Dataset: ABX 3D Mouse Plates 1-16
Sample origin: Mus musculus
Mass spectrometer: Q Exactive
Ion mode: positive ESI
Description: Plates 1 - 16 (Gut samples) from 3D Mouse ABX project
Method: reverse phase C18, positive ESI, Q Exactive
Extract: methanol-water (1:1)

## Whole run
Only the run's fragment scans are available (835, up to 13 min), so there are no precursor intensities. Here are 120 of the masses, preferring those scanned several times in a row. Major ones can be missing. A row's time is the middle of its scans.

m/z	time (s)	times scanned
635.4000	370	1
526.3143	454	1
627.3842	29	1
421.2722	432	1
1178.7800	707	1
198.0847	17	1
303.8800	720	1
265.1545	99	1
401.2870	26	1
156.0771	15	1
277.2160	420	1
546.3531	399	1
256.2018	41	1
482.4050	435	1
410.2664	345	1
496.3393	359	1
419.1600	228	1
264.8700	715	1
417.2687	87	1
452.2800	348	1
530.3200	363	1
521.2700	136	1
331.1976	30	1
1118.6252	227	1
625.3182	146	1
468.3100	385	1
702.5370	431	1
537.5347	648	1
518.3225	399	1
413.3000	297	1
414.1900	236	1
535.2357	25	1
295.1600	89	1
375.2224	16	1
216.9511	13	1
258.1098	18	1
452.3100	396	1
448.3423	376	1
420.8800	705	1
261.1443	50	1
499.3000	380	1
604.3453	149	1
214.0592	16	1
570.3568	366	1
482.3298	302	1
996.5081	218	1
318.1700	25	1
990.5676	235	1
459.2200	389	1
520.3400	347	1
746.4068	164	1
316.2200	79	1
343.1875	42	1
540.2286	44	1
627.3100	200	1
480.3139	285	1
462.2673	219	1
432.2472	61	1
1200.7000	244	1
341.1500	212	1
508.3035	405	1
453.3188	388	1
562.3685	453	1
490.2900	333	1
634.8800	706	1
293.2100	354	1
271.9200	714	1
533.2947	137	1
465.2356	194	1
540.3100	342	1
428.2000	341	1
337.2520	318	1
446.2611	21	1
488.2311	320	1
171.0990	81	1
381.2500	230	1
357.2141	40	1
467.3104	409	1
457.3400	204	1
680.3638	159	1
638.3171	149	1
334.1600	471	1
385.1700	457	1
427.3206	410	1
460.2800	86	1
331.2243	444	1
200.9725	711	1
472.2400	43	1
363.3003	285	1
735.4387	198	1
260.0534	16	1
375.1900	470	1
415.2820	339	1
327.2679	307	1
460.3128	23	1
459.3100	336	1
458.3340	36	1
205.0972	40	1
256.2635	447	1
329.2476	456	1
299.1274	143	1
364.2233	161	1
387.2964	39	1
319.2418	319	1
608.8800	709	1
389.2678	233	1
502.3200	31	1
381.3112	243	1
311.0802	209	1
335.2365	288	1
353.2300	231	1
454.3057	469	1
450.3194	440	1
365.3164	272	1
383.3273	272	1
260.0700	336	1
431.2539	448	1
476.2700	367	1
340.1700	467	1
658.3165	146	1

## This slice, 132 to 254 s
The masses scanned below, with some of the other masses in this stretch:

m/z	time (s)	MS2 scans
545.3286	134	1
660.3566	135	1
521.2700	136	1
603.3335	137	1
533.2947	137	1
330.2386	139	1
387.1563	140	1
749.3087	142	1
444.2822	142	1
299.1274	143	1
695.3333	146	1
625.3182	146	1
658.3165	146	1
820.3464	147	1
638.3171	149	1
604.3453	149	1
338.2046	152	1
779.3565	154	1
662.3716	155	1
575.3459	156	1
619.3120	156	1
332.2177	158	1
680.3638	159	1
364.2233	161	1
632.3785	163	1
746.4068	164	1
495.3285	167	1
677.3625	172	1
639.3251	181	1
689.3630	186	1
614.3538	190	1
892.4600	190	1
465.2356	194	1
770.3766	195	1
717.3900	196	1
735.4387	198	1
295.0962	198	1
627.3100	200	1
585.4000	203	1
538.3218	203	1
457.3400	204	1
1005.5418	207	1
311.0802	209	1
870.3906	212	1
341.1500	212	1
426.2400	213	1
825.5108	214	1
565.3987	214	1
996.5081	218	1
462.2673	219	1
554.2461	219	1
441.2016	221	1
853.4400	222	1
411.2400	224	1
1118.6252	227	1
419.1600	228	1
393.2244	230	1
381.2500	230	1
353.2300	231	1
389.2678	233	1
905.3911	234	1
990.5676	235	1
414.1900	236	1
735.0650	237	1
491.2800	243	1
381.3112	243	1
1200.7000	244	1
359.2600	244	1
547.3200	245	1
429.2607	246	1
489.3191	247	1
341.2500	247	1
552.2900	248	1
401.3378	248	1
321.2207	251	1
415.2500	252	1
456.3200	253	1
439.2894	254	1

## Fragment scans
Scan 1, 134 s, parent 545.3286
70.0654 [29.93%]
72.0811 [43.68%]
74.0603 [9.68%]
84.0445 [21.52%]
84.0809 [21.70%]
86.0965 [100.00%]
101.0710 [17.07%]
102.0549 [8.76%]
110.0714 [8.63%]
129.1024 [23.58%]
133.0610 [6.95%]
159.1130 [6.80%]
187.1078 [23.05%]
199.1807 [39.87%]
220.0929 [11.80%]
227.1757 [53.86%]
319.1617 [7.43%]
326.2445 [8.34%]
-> Ion formula probably C24H45N6O8+.
Peak formulas, by exact mass: 326.2445 C17H32N3O3+; 319.1617 C12H23N4O6+; 227.1757 C12H23N2O2+; 220.0929 C7H14N3O5+; 199.1807 C11H23N2O+; 187.1078 C8H15N2O3+; 159.1130 C7H15N2O2+; 133.0610 C4H9N2O3+; 129.1024 C6H13N2O+; 110.0714 C5H8N3+; 102.0549 C4H8NO2+; 101.0710 C4H9N2O+; 86.0965 C5H12N+; 84.0809 C5H10N+; 84.0445 C4H6NO+; 74.0603 C3H8NO+; 72.0811 C4H10N+; 70.0654 C4H8N+

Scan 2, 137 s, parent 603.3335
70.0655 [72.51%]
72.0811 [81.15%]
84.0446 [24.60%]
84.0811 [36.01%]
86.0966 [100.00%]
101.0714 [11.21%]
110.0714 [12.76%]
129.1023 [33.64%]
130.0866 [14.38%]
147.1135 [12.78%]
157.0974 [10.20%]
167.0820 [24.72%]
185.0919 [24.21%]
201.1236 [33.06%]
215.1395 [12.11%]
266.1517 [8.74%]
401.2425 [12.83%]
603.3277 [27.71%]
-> Fragments with one fitting formula: 167.0820 C8H11N2O2+, 157.0974 C7H13N2O2+, 130.0866 C6H12NO2+, 129.1023 C6H13N2O+, 110.0714 C5H8N3+, 101.0714 C4H9N2O+, 86.0966 C5H12N+, 84.0811 C5H10N+, 84.0446 C4H6NO+, 72.0811 C4H10N+, 70.0655 C4H8N+.

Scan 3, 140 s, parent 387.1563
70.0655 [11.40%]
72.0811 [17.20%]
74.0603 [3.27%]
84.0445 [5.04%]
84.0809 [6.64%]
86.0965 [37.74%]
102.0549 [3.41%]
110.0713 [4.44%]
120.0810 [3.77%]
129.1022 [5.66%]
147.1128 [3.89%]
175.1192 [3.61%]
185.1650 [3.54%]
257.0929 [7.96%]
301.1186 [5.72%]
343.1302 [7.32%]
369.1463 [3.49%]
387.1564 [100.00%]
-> Formula candidates: C20H23N2O6+, score 0.23. Fragments with one fitting formula: 147.1128 C6H15N2O2+, 129.1022 C6H13N2O+, 120.0810 C8H10N+, 110.0713 C5H8N3+, 102.0549 C4H8NO2+, 86.0965 C5H12N+, 84.0809 C5H10N+, 84.0445 C4H6NO+, 74.0603 C3H8NO+, 72.0811 C4H10N+, 70.0655 C4H8N+.

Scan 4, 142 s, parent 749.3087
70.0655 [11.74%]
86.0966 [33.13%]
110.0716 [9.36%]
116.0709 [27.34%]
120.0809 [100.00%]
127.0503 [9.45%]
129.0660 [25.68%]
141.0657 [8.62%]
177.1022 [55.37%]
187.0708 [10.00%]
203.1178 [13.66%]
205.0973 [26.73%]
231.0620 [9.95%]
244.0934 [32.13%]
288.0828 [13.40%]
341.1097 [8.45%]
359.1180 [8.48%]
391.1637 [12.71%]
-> Ion formula probably C32H45N8O13+.
Peak formulas, by exact mass: 391.1637 C19H19N8O2+; 288.0828 C10H14N3O7+; 205.0973 C11H13N2O2+; 203.1178 C12H15N2O+; 187.0708 C7H11N2O4+; 177.1022 C10H13N2O+; 141.0657 C6H9N2O2+; 129.0660 C5H9N2O2+; 127.0503 C5H7N2O2+; 120.0809 C8H10N+; 116.0709 C5H10NO2+; 110.0716 C5H8N3+; 86.0966 C5H12N+; 70.0655 C4H8N+

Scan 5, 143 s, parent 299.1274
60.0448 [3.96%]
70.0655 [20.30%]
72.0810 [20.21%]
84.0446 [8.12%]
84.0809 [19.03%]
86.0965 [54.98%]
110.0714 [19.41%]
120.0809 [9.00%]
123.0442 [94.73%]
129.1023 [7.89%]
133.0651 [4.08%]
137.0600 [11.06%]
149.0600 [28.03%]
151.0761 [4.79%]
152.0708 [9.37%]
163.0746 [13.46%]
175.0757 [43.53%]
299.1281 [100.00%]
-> Fragments with one fitting formula: 152.0708 C8H10NO2+, 151.0761 C9H11O2+, 129.1023 C6H13N2O+, 123.0442 C7H7O2+, 120.0809 C8H10N+, 110.0714 C5H8N3+, 86.0965 C5H12N+, 84.0809 C5H10N+, 84.0446 C4H6NO+, 72.0810 C4H10N+, 70.0655 C4H8N+.

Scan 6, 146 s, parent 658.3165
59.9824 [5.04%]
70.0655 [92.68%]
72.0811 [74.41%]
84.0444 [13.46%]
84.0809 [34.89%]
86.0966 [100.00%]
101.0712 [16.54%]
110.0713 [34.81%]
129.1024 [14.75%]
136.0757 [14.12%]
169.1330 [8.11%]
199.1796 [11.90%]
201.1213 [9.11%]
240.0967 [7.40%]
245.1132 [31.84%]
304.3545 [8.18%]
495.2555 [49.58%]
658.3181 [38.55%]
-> Fragments with one fitting formula: 136.0757 C8H10NO+, 129.1024 C6H13N2O+, 110.0713 C5H8N3+, 101.0712 C4H9N2O+, 86.0966 C5H12N+, 84.0809 C5H10N+, 84.0444 C4H6NO+, 72.0811 C4H10N+, 70.0655 C4H8N+.

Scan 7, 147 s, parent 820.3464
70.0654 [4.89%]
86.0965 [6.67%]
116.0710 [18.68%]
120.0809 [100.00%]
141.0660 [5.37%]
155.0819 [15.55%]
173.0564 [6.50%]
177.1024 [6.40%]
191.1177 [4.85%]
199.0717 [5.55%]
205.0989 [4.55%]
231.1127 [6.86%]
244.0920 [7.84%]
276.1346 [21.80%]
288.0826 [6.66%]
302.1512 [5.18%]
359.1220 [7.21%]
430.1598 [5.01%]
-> Fragments with one fitting formula: 155.0819 C7H11N2O2+, 141.0660 C6H9N2O2+, 120.0809 C8H10N+, 116.0710 C5H10NO2+, 86.0965 C5H12N+.

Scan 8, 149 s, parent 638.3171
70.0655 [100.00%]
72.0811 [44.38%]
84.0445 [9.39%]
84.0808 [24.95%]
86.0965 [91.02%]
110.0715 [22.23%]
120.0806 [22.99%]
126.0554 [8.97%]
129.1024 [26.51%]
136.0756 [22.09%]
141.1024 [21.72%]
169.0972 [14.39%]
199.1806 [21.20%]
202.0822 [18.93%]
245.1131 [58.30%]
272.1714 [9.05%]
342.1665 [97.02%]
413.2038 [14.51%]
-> Fragments with one fitting formula: 169.0972 C8H13N2O2+, 141.1024 C7H13N2O+, 136.0756 C8H10NO+, 129.1024 C6H13N2O+, 126.0554 C6H8NO2+, 120.0806 C8H10N+, 110.0715 C5H8N3+, 86.0965 C5H12N+, 84.0808 C5H10N+, 84.0445 C4H6NO+, 72.0811 C4H10N+, 70.0655 C4H8N+.

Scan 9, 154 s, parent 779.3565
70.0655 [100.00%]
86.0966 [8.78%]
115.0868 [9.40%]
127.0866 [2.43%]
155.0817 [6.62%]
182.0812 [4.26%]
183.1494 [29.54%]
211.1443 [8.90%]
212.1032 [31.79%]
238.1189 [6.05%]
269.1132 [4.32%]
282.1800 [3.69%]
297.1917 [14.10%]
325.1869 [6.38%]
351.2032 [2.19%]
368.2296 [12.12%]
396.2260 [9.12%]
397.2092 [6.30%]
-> Ion formula probably C34H51N8O13+.
Peak formulas, by exact mass: 269.1132 C12H17N2O5+; 238.1189 C11H16N3O3+; 212.1032 C9H14N3O3+; 211.1443 C11H19N2O2+; 183.1494 C10H19N2O+; 182.0812 C9H12NO3+; 155.0817 C7H11N2O2+; 115.0868 C5H11N2O+; 86.0966 C5H12N+; 70.0655 C4H8N+

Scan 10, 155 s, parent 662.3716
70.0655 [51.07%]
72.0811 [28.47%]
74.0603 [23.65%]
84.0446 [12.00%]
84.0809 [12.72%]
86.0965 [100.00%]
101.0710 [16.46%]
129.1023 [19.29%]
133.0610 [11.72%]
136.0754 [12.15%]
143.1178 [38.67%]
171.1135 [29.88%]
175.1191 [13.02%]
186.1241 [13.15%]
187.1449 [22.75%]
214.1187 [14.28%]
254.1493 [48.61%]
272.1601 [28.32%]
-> Ion formula probably C28H52N7O11+.
Peak formulas, by exact mass: 272.1601 C12H22N3O4+; 254.1493 C12H20N3O3+; 214.1187 C9H16N3O3+; 187.1449 C9H19N2O2+; 186.1241 C8H16N3O2+; 175.1191 C6H15N4O2+; 171.1135 C8H15N2O2+; 143.1178 C7H15N2O+; 136.0754 C8H10NO+; 133.0610 C4H9N2O3+; 129.1023 C6H13N2O+; 101.0710 C4H9N2O+; 86.0965 C5H12N+; 84.0809 C5H10N+; 84.0446 C4H6NO+; 74.0603 C3H8NO+; 72.0811 C4H10N+; 70.0655 C4H8N+

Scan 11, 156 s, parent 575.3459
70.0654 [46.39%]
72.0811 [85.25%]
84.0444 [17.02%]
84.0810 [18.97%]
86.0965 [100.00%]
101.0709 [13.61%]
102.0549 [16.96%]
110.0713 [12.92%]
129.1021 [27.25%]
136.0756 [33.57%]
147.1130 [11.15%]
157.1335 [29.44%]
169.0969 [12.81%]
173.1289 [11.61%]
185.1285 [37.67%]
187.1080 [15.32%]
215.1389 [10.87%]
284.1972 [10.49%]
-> Fragments with one fitting formula: 173.1289 C8H17N2O2+, 157.1335 C8H17N2O+, 147.1130 C6H15N2O2+, 136.0756 C8H10NO+, 110.0713 C5H8N3+, 102.0549 C4H8NO2+, 101.0709 C4H9N2O+, 86.0965 C5H12N+, 84.0810 C5H10N+, 84.0444 C4H6NO+, 72.0811 C4H10N+, 70.0654 C4H8N+.

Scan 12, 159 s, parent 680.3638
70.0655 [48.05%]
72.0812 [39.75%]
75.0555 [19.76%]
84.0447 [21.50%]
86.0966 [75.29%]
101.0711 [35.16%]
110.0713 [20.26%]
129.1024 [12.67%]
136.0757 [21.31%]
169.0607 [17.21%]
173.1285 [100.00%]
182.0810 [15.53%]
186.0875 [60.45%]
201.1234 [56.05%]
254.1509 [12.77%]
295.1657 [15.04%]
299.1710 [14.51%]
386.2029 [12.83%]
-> Ion formula probably C31H50N7O10+.
Peak formulas, by exact mass: 254.1509 C12H20N3O3+; 201.1234 C9H17N2O3+; 186.0875 C7H12N3O3+; 182.0810 C9H12NO3+; 173.1285 C8H17N2O2+; 169.0607 C7H9N2O3+; 136.0757 C8H10NO+; 129.1024 C6H13N2O+; 110.0713 C5H8N3+; 101.0711 C4H9N2O+; 86.0966 C5H12N+; 84.0447 C4H6NO+; 75.0555 C2H7N2O+; 72.0812 C4H10N+; 70.0655 C4H8N+

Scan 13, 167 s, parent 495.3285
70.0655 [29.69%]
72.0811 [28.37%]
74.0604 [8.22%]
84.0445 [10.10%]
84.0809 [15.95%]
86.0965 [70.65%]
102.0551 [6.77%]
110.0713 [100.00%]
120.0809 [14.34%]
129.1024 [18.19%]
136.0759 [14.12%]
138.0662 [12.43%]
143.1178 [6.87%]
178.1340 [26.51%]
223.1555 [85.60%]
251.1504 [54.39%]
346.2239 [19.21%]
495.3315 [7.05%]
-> Likely formula C24H42N6O5 ([M+H]+, ion C24H43N6O5+).
Peak formulas, by exact mass: 495.3315 C24H43N6O5+ precursor; 346.2239 C18H28N5O2+; 251.1504 C12H19N4O2+; 223.1555 C11H19N4O+; 178.1340 C10H16N3+; 143.1178 C7H15N2O+; 138.0662 C6H8N3O+; 136.0759 C8H10NO+; 129.1024 C6H13N2O+; 120.0809 C8H10N+; 110.0713 C5H8N3+; 102.0551 C4H8NO2+; 86.0965 C5H12N+; 84.0809 C5H10N+; 84.0445 C4H6NO+; 74.0604 C3H8NO+; 72.0811 C4H10N+; 70.0655 C4H8N+

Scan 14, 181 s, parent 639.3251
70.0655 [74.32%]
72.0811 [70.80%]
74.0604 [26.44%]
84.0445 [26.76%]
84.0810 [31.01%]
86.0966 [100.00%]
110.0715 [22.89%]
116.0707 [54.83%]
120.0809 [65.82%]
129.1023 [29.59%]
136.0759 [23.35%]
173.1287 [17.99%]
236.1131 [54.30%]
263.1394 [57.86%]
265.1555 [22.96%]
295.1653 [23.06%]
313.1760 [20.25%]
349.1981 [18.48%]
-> Likely formula C30H46N4O11 ([M+H]+, ion C30H47N4O11+). Class: Carboxylic acids and derivatives.
Possible structures for C30H46N4O11 [M+H]+ (probability): CC(C)CC(NC(=O)C(NCC(=O)C(O)C(O)C(O)CO)C(C)O)C(=O)NC(Cc1ccccc1)C(=O)N1CCCC1C(=O)O (in silico): 0.11; CCC(C)C(NC(=O)C(NCC(=O)C(O)C(O)C(O)CO)C(C)O)C(=O)NC(Cc1ccccc1)C(=O)N1CCCC1C(=O)O (in silico): 0.10; something else: 0.79
Peak formulas, by exact mass: 349.1981 C15H29N2O7+; 313.1760 C15H25N2O5+; 295.1653 C15H23N2O4+; 265.1555 C14H21N2O3+; 263.1394 C14H19N2O3+; 236.1131 C9H18NO6+; 173.1287 C8H17N2O2+; 136.0759 C8H10NO+; 129.1023 C6H13N2O+; 120.0809 C8H10N+; 116.0707 C5H10NO2+; 110.0715 C5H8N3+; 86.0966 C5H12N+; 84.0810 C5H10N+; 84.0445 C4H6NO+; 74.0604 C3H8NO+; 72.0811 C4H10N+; 70.0655 C4H8N+

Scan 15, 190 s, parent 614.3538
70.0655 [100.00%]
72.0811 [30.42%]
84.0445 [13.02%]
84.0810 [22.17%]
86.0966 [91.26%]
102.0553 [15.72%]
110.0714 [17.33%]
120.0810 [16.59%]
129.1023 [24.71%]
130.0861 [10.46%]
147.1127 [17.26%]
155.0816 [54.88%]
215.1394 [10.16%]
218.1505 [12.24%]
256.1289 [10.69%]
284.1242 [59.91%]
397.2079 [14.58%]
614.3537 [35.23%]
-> Ion formula probably C27H48N7O9+.
Peak formulas, by exact mass: 614.3537 C27H48N7O9+ precursor; 397.2079 C18H29N4O6+; 284.1242 C12H18N3O5+; 256.1289 C11H18N3O4+; 218.1505 C9H20N3O3+; 215.1394 C10H19N2O3+; 155.0816 C7H11N2O2+; 147.1127 C6H15N2O2+; 130.0861 C6H12NO2+; 129.1023 C6H13N2O+; 120.0810 C8H10N+; 110.0714 C5H8N3+; 102.0553 C4H8NO2+; 86.0966 C5H12N+; 84.0810 C5H10N+; 84.0445 C4H6NO+; 72.0811 C4H10N+; 70.0655 C4H8N+

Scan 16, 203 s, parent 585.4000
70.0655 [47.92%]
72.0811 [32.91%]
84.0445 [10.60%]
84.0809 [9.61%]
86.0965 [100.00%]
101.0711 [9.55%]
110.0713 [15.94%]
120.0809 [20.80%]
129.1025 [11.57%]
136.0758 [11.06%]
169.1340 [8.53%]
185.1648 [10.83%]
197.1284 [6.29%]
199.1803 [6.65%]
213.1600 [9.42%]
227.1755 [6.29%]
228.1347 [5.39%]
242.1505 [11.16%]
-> Tentatively CC(C)CC(N)C(=O)NC(C(=O)NC(CCC(N)=O)C(=O)NC(CC(C)C)C(=O)NC(CC(C)C)C(=O)O)C(C)C or a related isomer (C28H52N6O7, [M+H]+). Class: Carboxylic acids and derivatives.
Peak formulas, by exact mass: 242.1505 C11H20N3O3+; 228.1347 C10H18N3O3+; 227.1755 C12H23N2O2+; 213.1600 C11H21N2O2+; 199.1803 C11H23N2O+; 197.1284 C10H17N2O2+; 185.1648 C10H21N2O+; 169.1340 C9H17N2O+; 136.0758 C8H10NO+; 129.1025 C6H13N2O+; 120.0809 C8H10N+; 110.0713 C5H8N3+; 101.0711 C4H9N2O+; 86.0965 C5H12N+; 84.0809 C5H10N+; 84.0445 C4H6NO+; 72.0811 C4H10N+; 70.0655 C4H8N+

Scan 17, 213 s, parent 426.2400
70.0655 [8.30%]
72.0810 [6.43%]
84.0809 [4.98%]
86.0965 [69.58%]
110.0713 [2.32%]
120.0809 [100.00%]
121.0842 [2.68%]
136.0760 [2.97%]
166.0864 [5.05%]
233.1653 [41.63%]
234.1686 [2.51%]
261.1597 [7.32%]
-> Likely formula C24H31N3O4 ([M+H]+, ion C24H32N3O4+). Class: Polypeptides.
Possible structures for C24H31N3O4 [M+H]+ (probability): Phe-Leu-Phe, CC(C)CC(NC(=O)C(N)Cc1ccccc1)C(=O)NC(Cc1ccccc1)C(=O)O: 0.25; Leu-Phe-Phe, CC(C)CC(N)C(=O)NC(Cc1ccccc1)C(=O)NC(Cc1ccccc1)C(=O)O: 0.14; Phe-Phe-Leu, CC(C)CC(NC(=O)C(Cc1ccccc1)NC(=O)C(N)Cc1ccccc1)C(=O)O: 0.04; Phe-Ile-Phe, CCC(C)C(NC(=O)C(N)Cc1ccccc1)C(=O)NC(Cc1ccccc1)C(=O)O: 0.03; something else: 0.54
Peak formulas, by exact mass: 261.1597 C15H21N2O2+; 233.1653 C14H21N2O+; 166.0864 C9H12NO2+; 120.0809 C8H10N+; 86.0965 C5H12N+; 84.0809 C5H10N+; 72.0810 C4H10N+; 70.0655 C4H8N+

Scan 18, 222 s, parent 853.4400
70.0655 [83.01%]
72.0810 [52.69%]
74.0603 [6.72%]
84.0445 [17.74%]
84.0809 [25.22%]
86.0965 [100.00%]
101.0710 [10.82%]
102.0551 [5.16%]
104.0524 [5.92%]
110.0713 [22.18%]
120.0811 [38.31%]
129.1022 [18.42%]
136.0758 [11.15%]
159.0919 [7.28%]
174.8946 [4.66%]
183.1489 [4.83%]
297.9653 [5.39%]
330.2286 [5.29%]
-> Fragments with one fitting formula: 159.0919 C10H11N2+, 136.0758 C8H10NO+, 129.1022 C6H13N2O+, 120.0811 C8H10N+, 110.0713 C5H8N3+, 102.0551 C4H8NO2+, 101.0710 C4H9N2O+, 86.0965 C5H12N+, 84.0809 C5H10N+, 84.0445 C4H6NO+, 74.0603 C3H8NO+, 72.0810 C4H10N+, 70.0655 C4H8N+.

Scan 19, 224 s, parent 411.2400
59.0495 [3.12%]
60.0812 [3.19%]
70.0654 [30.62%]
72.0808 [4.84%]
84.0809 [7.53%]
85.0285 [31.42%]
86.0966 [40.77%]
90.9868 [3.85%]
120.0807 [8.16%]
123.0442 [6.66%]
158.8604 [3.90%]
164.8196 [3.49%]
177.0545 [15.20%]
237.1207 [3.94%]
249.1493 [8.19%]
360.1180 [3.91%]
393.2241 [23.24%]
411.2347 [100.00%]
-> Formula candidates: C23H31N4O3+, score 0.12. Fragments with one fitting formula: 123.0442 C7H7O2+, 120.0807 C8H10N+, 86.0966 C5H12N+, 85.0285 C4H5O2+, 84.0809 C5H10N+, 72.0808 C4H10N+, 70.0654 C4H8N+, 60.0812 C3H10N+, 59.0495 C3H7O+.

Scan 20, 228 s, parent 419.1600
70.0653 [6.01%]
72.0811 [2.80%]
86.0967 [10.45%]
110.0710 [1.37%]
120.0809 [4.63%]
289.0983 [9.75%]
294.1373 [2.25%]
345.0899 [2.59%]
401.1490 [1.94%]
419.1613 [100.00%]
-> Likely formula C19H28N2O5S ([M+Na]+, ion C19H28N2NaO5S+). This scan alone may not settle the call.
Possible structures for C19H28N2O5S [M+Na]+ (probability): CC(C)(CO)C(O)C(=O)NCCC(=O)NCCSC(=O)Cc1ccccc1 (in silico): 0.17; something else: 0.83
Peak formulas, by exact mass: 419.1613 C19H28N2NaO5S+ precursor; 294.1373 C12H24NO5S+; 289.0983 C13H18N2NaO2S+; 120.0809 C8H10N+; 86.0967 C5H12N+; 72.0811 C4H10N+; 70.0653 C4H8N+

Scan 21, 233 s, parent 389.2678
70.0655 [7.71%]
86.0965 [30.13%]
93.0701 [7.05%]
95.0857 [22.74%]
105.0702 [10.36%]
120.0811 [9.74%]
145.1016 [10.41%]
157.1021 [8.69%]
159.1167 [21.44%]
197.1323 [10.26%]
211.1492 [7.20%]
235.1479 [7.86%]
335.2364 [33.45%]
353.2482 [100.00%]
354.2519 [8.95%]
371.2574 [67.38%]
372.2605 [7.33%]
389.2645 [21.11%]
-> Losses from the precursor: H2O to 371.2574, 2 H2O to 353.2482, 3 H2O to 335.2364. Fragments with one fitting formula: 159.1167 C12H15+, 157.1021 C12H13+, 145.1016 C11H13+, 120.0811 C8H10N+, 105.0702 C8H9+, 95.0857 C7H11+, 93.0701 C7H9+, 86.0965 C5H12N+, 70.0655 C4H8N+.

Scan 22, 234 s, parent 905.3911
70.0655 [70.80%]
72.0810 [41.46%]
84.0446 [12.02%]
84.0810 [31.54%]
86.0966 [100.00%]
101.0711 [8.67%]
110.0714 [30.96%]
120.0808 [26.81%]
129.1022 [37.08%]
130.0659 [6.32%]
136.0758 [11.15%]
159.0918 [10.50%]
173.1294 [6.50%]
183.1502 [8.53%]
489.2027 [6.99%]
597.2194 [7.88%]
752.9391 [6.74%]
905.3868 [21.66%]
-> Fragments with one fitting formula: 159.0918 C10H11N2+, 136.0758 C8H10NO+, 130.0659 C9H8N+, 129.1022 C6H13N2O+, 120.0808 C8H10N+, 110.0714 C5H8N3+, 101.0711 C4H9N2O+, 86.0966 C5H12N+, 84.0810 C5H10N+, 84.0446 C4H6NO+, 72.0810 C4H10N+, 70.0655 C4H8N+.

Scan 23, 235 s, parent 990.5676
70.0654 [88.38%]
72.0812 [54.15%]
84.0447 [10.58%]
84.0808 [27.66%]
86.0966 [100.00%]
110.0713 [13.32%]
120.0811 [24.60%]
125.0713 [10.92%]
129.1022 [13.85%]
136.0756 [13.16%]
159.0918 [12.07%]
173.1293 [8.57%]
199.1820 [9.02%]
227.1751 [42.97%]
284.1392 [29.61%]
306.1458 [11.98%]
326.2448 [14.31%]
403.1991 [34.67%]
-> Likely formula C51H75N9O11 ([M+H]+, ion C51H76N9O11+). Class: Polypeptides.
Peak formulas, by exact mass: 326.2448 C17H32N3O3+; 284.1392 C16H18N3O2+; 227.1751 C12H23N2O2+; 173.1293 C8H17N2O2+; 159.0918 C10H11N2+; 136.0756 C8H10NO+; 129.1022 C6H13N2O+; 125.0713 C6H9N2O+; 120.0811 C8H10N+; 110.0713 C5H8N3+; 86.0966 C5H12N+; 84.0808 C5H10N+; 84.0447 C4H6NO+; 72.0812 C4H10N+; 70.0654 C4H8N+

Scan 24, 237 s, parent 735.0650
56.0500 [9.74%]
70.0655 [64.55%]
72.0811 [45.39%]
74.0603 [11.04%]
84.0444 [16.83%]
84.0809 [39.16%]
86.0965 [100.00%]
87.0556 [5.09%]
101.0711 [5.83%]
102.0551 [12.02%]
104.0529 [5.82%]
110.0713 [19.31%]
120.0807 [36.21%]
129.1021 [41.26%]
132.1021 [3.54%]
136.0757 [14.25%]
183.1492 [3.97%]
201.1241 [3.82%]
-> Fragments with one fitting formula: 136.0757 C8H10NO+, 129.1021 C6H13N2O+, 120.0807 C8H10N+, 110.0713 C5H8N3+, 102.0551 C4H8NO2+, 101.0711 C4H9N2O+, 87.0556 C3H7N2O+, 86.0965 C5H12N+, 84.0809 C5H10N+, 84.0444 C4H6NO+, 74.0603 C3H8NO+, 72.0811 C4H10N+, 70.0655 C4H8N+, 56.0500 C3H6N+.

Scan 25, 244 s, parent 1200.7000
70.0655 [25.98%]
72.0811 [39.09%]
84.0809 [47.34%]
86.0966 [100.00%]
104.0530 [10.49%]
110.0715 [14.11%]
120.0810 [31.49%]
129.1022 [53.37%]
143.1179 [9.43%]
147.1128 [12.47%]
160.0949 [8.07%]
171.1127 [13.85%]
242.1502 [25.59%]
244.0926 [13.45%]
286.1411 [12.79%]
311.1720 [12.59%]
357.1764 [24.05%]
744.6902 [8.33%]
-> Fragments with one fitting formula: 147.1128 C6H15N2O2+, 143.1179 C7H15N2O+, 129.1022 C6H13N2O+, 120.0810 C8H10N+, 110.0715 C5H8N3+, 86.0966 C5H12N+, 84.0809 C5H10N+, 72.0811 C4H10N+, 70.0655 C4H8N+.

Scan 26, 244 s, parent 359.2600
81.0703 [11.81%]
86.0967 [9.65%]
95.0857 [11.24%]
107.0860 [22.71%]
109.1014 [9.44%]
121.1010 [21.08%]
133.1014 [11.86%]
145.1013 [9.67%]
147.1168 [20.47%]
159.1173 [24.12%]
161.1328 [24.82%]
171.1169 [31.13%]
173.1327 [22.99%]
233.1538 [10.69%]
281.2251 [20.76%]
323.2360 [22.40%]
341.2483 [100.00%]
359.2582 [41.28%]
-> Fragments with one fitting formula: 173.1327 C13H17+, 171.1169 C13H15+, 161.1328 C12H17+, 159.1173 C12H15+, 147.1168 C11H15+, 145.1013 C11H13+, 133.1014 C10H13+, 121.1010 C9H13+, 109.1014 C8H13+, 107.0860 C8H11+, 95.0857 C7H11+, 86.0967 C5H12N+, 81.0703 C6H9+.

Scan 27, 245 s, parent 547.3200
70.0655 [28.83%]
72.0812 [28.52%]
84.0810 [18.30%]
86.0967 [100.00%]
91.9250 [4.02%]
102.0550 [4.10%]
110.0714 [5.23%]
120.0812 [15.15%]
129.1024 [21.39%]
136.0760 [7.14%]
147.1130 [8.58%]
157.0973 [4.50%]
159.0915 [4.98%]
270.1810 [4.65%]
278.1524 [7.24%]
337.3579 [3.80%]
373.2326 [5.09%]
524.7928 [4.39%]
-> Formula candidates: C30H47N2O5S+, score 0.46. Fragments with one fitting formula: 147.1130 C6H15N2O2+, 136.0760 C8H10NO+, 129.1024 C6H13N2O+, 120.0812 C8H10N+, 110.0714 C5H8N3+, 86.0967 C5H12N+, 84.0810 C5H10N+, 72.0812 C4H10N+, 70.0655 C4H8N+.

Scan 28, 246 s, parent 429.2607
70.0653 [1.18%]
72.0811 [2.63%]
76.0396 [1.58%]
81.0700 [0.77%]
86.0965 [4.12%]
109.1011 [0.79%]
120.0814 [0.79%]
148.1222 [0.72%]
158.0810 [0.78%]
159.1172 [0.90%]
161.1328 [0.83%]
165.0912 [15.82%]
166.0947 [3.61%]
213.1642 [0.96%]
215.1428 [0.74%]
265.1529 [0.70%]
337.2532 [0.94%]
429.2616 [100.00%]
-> Formula candidates: C21H37N2O7+, score 0.14. Fragments with one fitting formula: 161.1328 C12H17+, 159.1172 C12H15+, 120.0814 C8H10N+, 86.0965 C5H12N+, 76.0396 C2H6NO2+, 72.0811 C4H10N+, 70.0653 C4H8N+.

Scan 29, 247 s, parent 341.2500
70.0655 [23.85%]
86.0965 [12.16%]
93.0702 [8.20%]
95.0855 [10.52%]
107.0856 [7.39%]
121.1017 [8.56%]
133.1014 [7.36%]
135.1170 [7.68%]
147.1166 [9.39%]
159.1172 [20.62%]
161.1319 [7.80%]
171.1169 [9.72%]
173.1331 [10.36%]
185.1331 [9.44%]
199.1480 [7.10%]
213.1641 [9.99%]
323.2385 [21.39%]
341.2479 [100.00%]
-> Fragments with one fitting formula: 173.1331 C13H17+, 135.1170 C10H15+, 133.1014 C10H13+, 121.1017 C9H13+, 107.0856 C8H11+, 95.0855 C7H11+, 93.0702 C7H9+, 86.0965 C5H12N+, 70.0655 C4H8N+.

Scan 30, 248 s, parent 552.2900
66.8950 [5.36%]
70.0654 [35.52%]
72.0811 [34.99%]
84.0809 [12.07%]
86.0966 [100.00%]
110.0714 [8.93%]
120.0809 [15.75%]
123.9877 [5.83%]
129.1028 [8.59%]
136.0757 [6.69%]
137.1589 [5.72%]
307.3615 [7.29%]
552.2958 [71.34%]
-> Fragments with one fitting formula: 136.0757 C8H10NO+, 129.1028 C6H13N2O+, 120.0809 C8H10N+, 110.0714 C5H8N3+, 86.0966 C5H12N+, 84.0809 C5H10N+, 72.0811 C4H10N+, 70.0654 C4H8N+.

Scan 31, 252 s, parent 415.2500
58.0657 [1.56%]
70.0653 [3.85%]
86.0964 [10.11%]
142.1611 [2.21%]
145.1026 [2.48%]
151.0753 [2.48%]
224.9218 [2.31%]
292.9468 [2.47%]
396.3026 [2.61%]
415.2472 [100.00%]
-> Fragments with one fitting formula: 86.0964 C5H12N+, 70.0653 C4H8N+, 58.0657 C3H8N+.

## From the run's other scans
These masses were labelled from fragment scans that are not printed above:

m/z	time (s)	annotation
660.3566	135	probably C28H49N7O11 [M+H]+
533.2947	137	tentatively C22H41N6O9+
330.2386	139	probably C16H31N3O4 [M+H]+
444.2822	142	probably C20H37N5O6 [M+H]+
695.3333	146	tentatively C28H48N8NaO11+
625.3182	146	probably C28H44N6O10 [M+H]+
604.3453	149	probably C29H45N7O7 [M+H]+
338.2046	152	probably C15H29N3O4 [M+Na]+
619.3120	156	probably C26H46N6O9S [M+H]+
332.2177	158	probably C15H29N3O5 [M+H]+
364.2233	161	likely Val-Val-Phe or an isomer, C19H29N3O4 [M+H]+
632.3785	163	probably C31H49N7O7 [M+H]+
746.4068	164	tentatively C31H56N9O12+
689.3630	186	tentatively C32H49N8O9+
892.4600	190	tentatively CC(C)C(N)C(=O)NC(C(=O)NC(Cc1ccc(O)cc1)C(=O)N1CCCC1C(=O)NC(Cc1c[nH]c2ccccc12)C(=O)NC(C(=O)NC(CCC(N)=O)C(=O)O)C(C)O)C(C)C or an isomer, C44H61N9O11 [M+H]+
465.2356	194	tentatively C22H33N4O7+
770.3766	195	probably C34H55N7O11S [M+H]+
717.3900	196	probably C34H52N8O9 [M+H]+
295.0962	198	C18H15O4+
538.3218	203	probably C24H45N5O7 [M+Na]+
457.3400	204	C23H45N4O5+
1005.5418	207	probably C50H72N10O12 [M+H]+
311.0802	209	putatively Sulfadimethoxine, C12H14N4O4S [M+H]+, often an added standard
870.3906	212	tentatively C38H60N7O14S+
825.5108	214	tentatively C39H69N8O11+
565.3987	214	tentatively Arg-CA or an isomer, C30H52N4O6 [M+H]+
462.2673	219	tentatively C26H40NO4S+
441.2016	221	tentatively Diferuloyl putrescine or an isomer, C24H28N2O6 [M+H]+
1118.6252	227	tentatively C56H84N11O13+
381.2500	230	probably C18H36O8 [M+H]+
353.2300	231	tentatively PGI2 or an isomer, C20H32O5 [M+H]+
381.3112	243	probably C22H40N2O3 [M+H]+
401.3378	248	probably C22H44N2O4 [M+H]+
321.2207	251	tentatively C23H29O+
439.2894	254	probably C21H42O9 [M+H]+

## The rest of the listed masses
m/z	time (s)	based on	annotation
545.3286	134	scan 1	tentatively C24H45N6O8+
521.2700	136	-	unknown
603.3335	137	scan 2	unknown
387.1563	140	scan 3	unknown
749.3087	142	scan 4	tentatively C32H45N8O13+
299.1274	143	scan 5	unknown
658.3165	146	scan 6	unknown
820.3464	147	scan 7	unknown
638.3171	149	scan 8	unknown
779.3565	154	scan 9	tentatively C34H51N8O13+
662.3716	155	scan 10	tentatively C28H52N7O11+
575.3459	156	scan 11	unknown
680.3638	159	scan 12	tentatively C31H50N7O10+
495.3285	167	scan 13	probably C24H42N6O5 [M+H]+
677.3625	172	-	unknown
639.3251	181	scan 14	probably C30H46N4O11 [M+H]+
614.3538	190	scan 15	tentatively C27H48N7O9+
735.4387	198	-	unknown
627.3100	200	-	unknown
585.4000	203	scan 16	tentatively CC(C)CC(N)C(=O)NC(C(=O)NC(CCC(N)=O)C(=O)NC(CC(C)C)C(=O)NC(CC(C)C)C(=O)O)C(C)C or an isomer, C28H52N6O7 [M+H]+
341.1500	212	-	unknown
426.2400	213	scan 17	probably C24H31N3O4 [M+H]+
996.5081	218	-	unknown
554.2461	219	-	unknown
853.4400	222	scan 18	unknown
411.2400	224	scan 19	unknown
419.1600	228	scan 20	probably C19H28N2O5S [M+Na]+
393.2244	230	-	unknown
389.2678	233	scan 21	unknown
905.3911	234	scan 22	unknown
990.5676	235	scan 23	probably C51H75N9O11 [M+H]+
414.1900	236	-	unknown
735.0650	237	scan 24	unknown
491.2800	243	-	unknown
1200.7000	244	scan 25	unknown
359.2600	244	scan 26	unknown
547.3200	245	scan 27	unknown
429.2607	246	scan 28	unknown
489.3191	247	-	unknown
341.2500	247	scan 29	unknown
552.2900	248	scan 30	unknown
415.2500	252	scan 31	unknown
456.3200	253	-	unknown